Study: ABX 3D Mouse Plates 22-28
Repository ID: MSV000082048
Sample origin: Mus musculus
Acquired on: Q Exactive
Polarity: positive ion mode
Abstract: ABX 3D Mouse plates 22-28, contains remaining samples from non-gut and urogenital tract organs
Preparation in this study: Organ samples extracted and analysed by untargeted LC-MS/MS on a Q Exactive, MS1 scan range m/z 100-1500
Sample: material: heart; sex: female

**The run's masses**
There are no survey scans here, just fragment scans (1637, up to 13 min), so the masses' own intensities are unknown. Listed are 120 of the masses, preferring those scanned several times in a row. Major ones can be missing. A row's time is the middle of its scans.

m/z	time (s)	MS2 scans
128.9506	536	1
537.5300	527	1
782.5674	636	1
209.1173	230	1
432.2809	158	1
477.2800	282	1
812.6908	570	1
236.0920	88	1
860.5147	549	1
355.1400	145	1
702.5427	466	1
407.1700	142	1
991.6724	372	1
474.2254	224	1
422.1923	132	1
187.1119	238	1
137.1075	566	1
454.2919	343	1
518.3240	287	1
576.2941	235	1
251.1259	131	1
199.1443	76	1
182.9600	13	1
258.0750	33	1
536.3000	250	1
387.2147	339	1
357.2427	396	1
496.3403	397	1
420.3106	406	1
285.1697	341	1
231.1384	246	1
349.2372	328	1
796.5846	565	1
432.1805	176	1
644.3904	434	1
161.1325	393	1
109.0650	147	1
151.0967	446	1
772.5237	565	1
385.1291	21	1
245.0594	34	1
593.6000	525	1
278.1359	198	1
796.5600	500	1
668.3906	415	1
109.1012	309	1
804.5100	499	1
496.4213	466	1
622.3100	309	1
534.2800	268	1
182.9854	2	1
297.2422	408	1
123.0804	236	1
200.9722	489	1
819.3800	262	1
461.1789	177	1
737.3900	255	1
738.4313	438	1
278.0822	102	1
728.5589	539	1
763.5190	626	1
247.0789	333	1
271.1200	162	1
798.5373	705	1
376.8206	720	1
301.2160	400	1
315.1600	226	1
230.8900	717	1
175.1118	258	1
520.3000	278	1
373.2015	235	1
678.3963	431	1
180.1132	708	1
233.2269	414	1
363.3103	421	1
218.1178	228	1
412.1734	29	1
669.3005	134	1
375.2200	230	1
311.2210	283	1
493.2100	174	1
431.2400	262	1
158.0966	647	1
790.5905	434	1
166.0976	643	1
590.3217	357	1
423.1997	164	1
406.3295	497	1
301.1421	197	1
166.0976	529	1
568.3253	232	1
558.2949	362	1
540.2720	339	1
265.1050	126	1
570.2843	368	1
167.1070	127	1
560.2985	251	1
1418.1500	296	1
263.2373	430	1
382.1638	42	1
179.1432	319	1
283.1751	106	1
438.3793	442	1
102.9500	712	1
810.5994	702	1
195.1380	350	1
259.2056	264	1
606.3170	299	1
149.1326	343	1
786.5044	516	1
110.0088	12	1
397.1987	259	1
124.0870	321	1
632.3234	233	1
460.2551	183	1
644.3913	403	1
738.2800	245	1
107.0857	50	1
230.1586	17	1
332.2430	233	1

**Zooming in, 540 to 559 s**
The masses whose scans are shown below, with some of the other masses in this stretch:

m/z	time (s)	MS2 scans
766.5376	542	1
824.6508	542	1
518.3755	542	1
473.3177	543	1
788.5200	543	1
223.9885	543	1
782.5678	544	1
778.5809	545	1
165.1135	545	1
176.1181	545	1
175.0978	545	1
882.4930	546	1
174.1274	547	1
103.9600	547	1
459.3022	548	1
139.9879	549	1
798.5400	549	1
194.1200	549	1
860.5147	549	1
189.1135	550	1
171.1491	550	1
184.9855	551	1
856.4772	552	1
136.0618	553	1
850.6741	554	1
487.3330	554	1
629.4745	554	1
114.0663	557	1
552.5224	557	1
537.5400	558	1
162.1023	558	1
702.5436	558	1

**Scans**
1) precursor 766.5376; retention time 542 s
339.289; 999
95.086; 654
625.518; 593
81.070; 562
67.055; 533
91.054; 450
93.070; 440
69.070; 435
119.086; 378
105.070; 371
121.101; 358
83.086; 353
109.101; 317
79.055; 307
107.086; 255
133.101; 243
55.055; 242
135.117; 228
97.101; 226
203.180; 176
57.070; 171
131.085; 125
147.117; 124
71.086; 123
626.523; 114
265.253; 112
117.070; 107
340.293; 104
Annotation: PE 38:5, C43H76NO8P, [M+H]+; phosphatidylethanolamine by its class-specific fragments.

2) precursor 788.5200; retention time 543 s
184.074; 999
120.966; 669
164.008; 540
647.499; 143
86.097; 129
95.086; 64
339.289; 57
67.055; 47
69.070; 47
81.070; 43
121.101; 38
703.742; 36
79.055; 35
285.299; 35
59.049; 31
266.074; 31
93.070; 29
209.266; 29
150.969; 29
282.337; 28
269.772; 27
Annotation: Comes out with scan 1, and together they fit one molecule, C43H76NO8P, as [M+H]+ there and [M+Na]+ here. That would make the ion C43H76NNaO8P+.

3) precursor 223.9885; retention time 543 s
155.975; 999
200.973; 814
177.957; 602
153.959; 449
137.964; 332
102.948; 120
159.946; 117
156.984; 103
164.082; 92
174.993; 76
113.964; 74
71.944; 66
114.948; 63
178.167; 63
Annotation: Likely inorganic or metal-containing ion. (p = 0.80)

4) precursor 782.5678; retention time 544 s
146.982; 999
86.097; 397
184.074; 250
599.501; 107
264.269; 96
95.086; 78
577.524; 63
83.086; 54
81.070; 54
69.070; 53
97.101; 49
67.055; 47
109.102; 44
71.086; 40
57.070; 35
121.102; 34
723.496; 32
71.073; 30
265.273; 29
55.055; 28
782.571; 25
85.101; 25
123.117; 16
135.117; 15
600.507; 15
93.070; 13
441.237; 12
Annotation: [M+Na]+ of PC 34:1, C42H82NO8P. (p = 0.93)

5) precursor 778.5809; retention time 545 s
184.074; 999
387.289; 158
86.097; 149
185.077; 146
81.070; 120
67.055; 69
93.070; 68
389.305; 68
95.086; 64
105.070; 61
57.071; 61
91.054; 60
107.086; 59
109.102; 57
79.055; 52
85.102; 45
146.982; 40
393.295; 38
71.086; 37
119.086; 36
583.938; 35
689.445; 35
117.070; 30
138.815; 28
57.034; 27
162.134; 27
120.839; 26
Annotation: Small ions: 95.086 C7H11+, 93.070 C7H9+, 86.097 C5H12N+, 81.070 C6H9+, 67.055 C5H7+. No formula scored well. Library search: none.

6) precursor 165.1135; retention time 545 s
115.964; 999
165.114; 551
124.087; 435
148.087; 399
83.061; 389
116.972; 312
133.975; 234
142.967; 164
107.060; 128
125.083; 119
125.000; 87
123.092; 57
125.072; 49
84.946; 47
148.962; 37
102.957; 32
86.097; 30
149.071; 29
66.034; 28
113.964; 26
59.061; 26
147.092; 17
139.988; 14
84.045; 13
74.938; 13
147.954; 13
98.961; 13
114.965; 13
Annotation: Precursor loses NH3 to 148.087. Best ion formula, uncertain: C8H13N4+.

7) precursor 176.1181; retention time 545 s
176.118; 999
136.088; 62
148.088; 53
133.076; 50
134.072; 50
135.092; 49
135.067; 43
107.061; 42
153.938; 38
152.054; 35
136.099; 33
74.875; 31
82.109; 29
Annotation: Precursor loses C2H4 to 148.088, C3H6 to 134.072. Peaks explained: 148.088 C8H10N3+, 136.088 C7H10N3+, 135.092 C8H11N2+, 134.072 C7H8N3+, 133.076 C8H9N2+, 107.061 C6H7N2+. Best ion formula, uncertain: C10H14N3+. (p = 0.87)

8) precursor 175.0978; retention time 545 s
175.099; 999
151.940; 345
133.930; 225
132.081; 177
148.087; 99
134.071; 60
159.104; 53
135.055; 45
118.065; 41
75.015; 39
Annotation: Precursor loses HCN to 148.087. Best ion formula, uncertain: C9H11N4+. The call may need more than this one scan.

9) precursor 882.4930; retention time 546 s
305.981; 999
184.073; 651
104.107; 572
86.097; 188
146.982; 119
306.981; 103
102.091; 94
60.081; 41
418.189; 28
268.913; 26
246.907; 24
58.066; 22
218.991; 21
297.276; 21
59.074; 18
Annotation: Small ions: 104.107 C5H14NO+, 102.091 C5H12NO+, 86.097 C5H12N+. No formula scored well. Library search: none.

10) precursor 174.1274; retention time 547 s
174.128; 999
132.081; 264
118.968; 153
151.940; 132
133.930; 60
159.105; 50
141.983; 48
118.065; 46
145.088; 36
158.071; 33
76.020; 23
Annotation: Precursor loses C3H6 to 132.081, C4H8 to 118.065. Tentatively 2,2,4-Trimethyl-1,2-dihydroquinoline, CC1=CC(C)(C)Nc2ccccc21 (C12H15N, [M+H]+).

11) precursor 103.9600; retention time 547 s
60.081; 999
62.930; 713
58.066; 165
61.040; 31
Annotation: Likely inorganic or metal-containing ion. A better scan would help confirm this. (p = 0.78)

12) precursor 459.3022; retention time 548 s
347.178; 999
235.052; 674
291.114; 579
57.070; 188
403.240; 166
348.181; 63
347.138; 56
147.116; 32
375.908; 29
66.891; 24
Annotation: Precursor loses C4H8 to 403.240. Fragment formulas: 347.178 C20H28O3P+, 291.114 C16H20O3P+, 235.052 C12H12O3P+. Likely formula C28H43O3P ([M+H]+, ion C28H44O3P+). (p = 0.90). Likely class: Benzene and substituted derivatives.
Possible structures for C28H43O3P [M+H]+ (probability): bis(2,4-ditert-butylphenyl) hydrogen phosphite, CC(C)(C)c1ccc(OP(O)Oc2ccc(C(C)(C)C)cc2C(C)(C)C)c(C(C)(C)C)c1: 0.49; bis(3,5-ditert-butylphenyl) hydrogen phosphite, CC(C)(C)c1cc(OP(O)Oc2cc(C(C)(C)C)cc(C(C)(C)C)c2)cc(C(C)(C)C)c1: 0.03; bis(3,4-ditert-butylphenyl) hydrogen phosphite, CC(C)(C)c1ccc(OP(O)Oc2ccc(C(C)(C)C)c(C(C)(C)C)c2)cc1C(C)(C)C: 0.03; something else: 0.45

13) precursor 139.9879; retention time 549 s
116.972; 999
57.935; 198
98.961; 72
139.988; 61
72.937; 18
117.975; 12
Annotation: Likely inorganic or metal-containing ion. (p = 0.80)

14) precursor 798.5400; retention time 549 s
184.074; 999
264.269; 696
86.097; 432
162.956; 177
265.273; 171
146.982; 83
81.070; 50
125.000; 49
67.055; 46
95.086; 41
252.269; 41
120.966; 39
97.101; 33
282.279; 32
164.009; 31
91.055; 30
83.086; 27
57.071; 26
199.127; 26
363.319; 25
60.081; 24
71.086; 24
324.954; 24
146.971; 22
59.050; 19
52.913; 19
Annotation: Appears at about the same time as scan 4, and the two masses fit one molecule, C42H82NO8P, as [M+Na]+ there and [M+K]+ here. Going by this scan only: Best ion formula, uncertain: C45H78NNaO7P+. (p = 0.81) Likely class: Glycerophospholipids. A better scan would help confirm this.

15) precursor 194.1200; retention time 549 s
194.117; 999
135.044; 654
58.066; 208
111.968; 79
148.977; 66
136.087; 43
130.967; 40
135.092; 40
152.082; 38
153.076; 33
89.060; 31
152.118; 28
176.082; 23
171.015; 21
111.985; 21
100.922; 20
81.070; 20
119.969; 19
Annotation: Peaks explained: 135.044 C8H7O2+, 58.066 C3H8N+. Likely formula C11H15NO2 ([M+H]+, ion C11H16NO2+). (p = 0.86)

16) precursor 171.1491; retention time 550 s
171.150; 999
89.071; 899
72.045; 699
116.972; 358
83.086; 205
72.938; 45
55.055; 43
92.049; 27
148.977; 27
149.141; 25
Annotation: Peaks explained: 89.071 C3H9N2O+, 83.086 C6H11+, 72.045 C3H6NO+. Tentatively 3-Cyclohexyl-1,1-dimethylurea, CN(C)C(=O)NC1CCCCC1 (C9H18N2O, [M+H]+). (p = 0.59).
Possible structures for C9H18N2O [M+H]+ (probability): 3-Cyclohexyl-1,1-dimethylurea, CN(C)C(=O)NC1CCCCC1: 0.59; something else: 0.41

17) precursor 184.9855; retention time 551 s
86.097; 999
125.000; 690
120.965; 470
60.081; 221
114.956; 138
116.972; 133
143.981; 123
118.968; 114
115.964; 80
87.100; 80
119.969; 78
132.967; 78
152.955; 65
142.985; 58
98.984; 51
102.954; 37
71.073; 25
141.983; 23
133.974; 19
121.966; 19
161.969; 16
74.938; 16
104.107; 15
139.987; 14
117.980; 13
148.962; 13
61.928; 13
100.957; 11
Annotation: Likely inorganic or metal-containing ion. (p = 0.80)

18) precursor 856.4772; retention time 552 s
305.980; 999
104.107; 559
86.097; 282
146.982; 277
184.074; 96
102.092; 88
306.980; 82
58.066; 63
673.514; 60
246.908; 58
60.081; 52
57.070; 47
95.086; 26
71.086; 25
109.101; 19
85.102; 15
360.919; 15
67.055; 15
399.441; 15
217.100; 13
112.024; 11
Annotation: Small ions: 104.107 C5H14NO+, 102.092 C5H12NO+, 86.097 C5H12N+, 60.081 C3H10N+, 58.066 C3H8N+. No formula scored well. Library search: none.

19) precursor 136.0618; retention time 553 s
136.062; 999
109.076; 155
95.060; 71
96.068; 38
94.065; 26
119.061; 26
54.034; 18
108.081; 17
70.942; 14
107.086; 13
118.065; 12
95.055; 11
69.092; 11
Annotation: Ion formula C5H6N5+; adduct and structure open.

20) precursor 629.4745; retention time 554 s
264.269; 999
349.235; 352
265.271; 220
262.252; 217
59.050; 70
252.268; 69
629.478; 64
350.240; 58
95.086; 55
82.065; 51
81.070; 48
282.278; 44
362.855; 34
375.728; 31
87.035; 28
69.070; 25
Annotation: Best ion formula, uncertain: C37H66NaO6+. This ion alone may not settle the call. Much of the strong signal is not assigned to this ion.

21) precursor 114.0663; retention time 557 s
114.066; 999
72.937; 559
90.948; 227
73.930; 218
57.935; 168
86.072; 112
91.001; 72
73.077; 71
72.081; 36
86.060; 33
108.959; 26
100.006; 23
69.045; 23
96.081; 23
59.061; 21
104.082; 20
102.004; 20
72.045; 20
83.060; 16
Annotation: Precursor loses CO to 86.072. Assigned ions: 86.072 C3H8N3+, 69.045 C3H5N2+. Ion formula C4H8N3O+; adduct and structure open.

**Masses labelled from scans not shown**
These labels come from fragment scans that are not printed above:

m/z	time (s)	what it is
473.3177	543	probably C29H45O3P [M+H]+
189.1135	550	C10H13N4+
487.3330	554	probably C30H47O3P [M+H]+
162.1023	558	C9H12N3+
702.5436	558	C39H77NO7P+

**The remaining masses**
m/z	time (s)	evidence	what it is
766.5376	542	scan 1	PE 38:5, C43H76NO8P [M+H]+
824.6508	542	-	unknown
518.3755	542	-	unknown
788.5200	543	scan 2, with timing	probably [M+Na]+ of the molecule that gives 766.5376 (PE 38:5)
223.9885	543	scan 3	probably an inorganic or metal-containing ion
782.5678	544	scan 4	PC 34:1, C42H82NO8P [M+Na]+
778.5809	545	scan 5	unknown
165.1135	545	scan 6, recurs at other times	tentatively C8H13N4+ (perhaps background, or a peak's tail)
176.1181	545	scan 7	tentatively C10H14N3+
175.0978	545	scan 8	tentatively C9H11N4+
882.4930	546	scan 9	unknown
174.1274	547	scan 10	tentatively 2,2,4-Trimethyl-1,2-dihydroquinoline, C12H15N [M+H]+, usually a lab contaminant
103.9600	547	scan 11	probably an inorganic or metal-containing ion
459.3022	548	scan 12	probably C28H43O3P [M+H]+
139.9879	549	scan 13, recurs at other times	probably an inorganic or metal-containing ion (perhaps background, or a peak's tail)
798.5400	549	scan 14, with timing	tentatively C45H78NNaO7P+, though it may just be [M+K]+ of the molecule that gives 782.5678 (PC 34:1)
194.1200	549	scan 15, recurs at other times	probably C11H15NO2 [M+H]+ (perhaps background, or a peak's tail)
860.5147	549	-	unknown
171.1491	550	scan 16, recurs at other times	tentatively 3-Cyclohexyl-1,1-dimethylurea, C9H18N2O [M+H]+ (perhaps background, or a peak's tail)
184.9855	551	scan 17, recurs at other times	probably an inorganic or metal-containing ion (perhaps background, or a peak's tail)
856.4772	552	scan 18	unknown
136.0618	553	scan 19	probably C5H6N5+
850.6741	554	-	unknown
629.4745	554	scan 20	tentatively C37H66NaO6+ (the spectrum may be mixed)
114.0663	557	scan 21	probably C4H8N3O+
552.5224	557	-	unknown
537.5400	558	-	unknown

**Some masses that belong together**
- At 542 s, 2 masses probably come from one molecule, PE 38:5 (C43H76NO8P): 766.5376 [M+H]+ and 788.5200 [M+Na]+.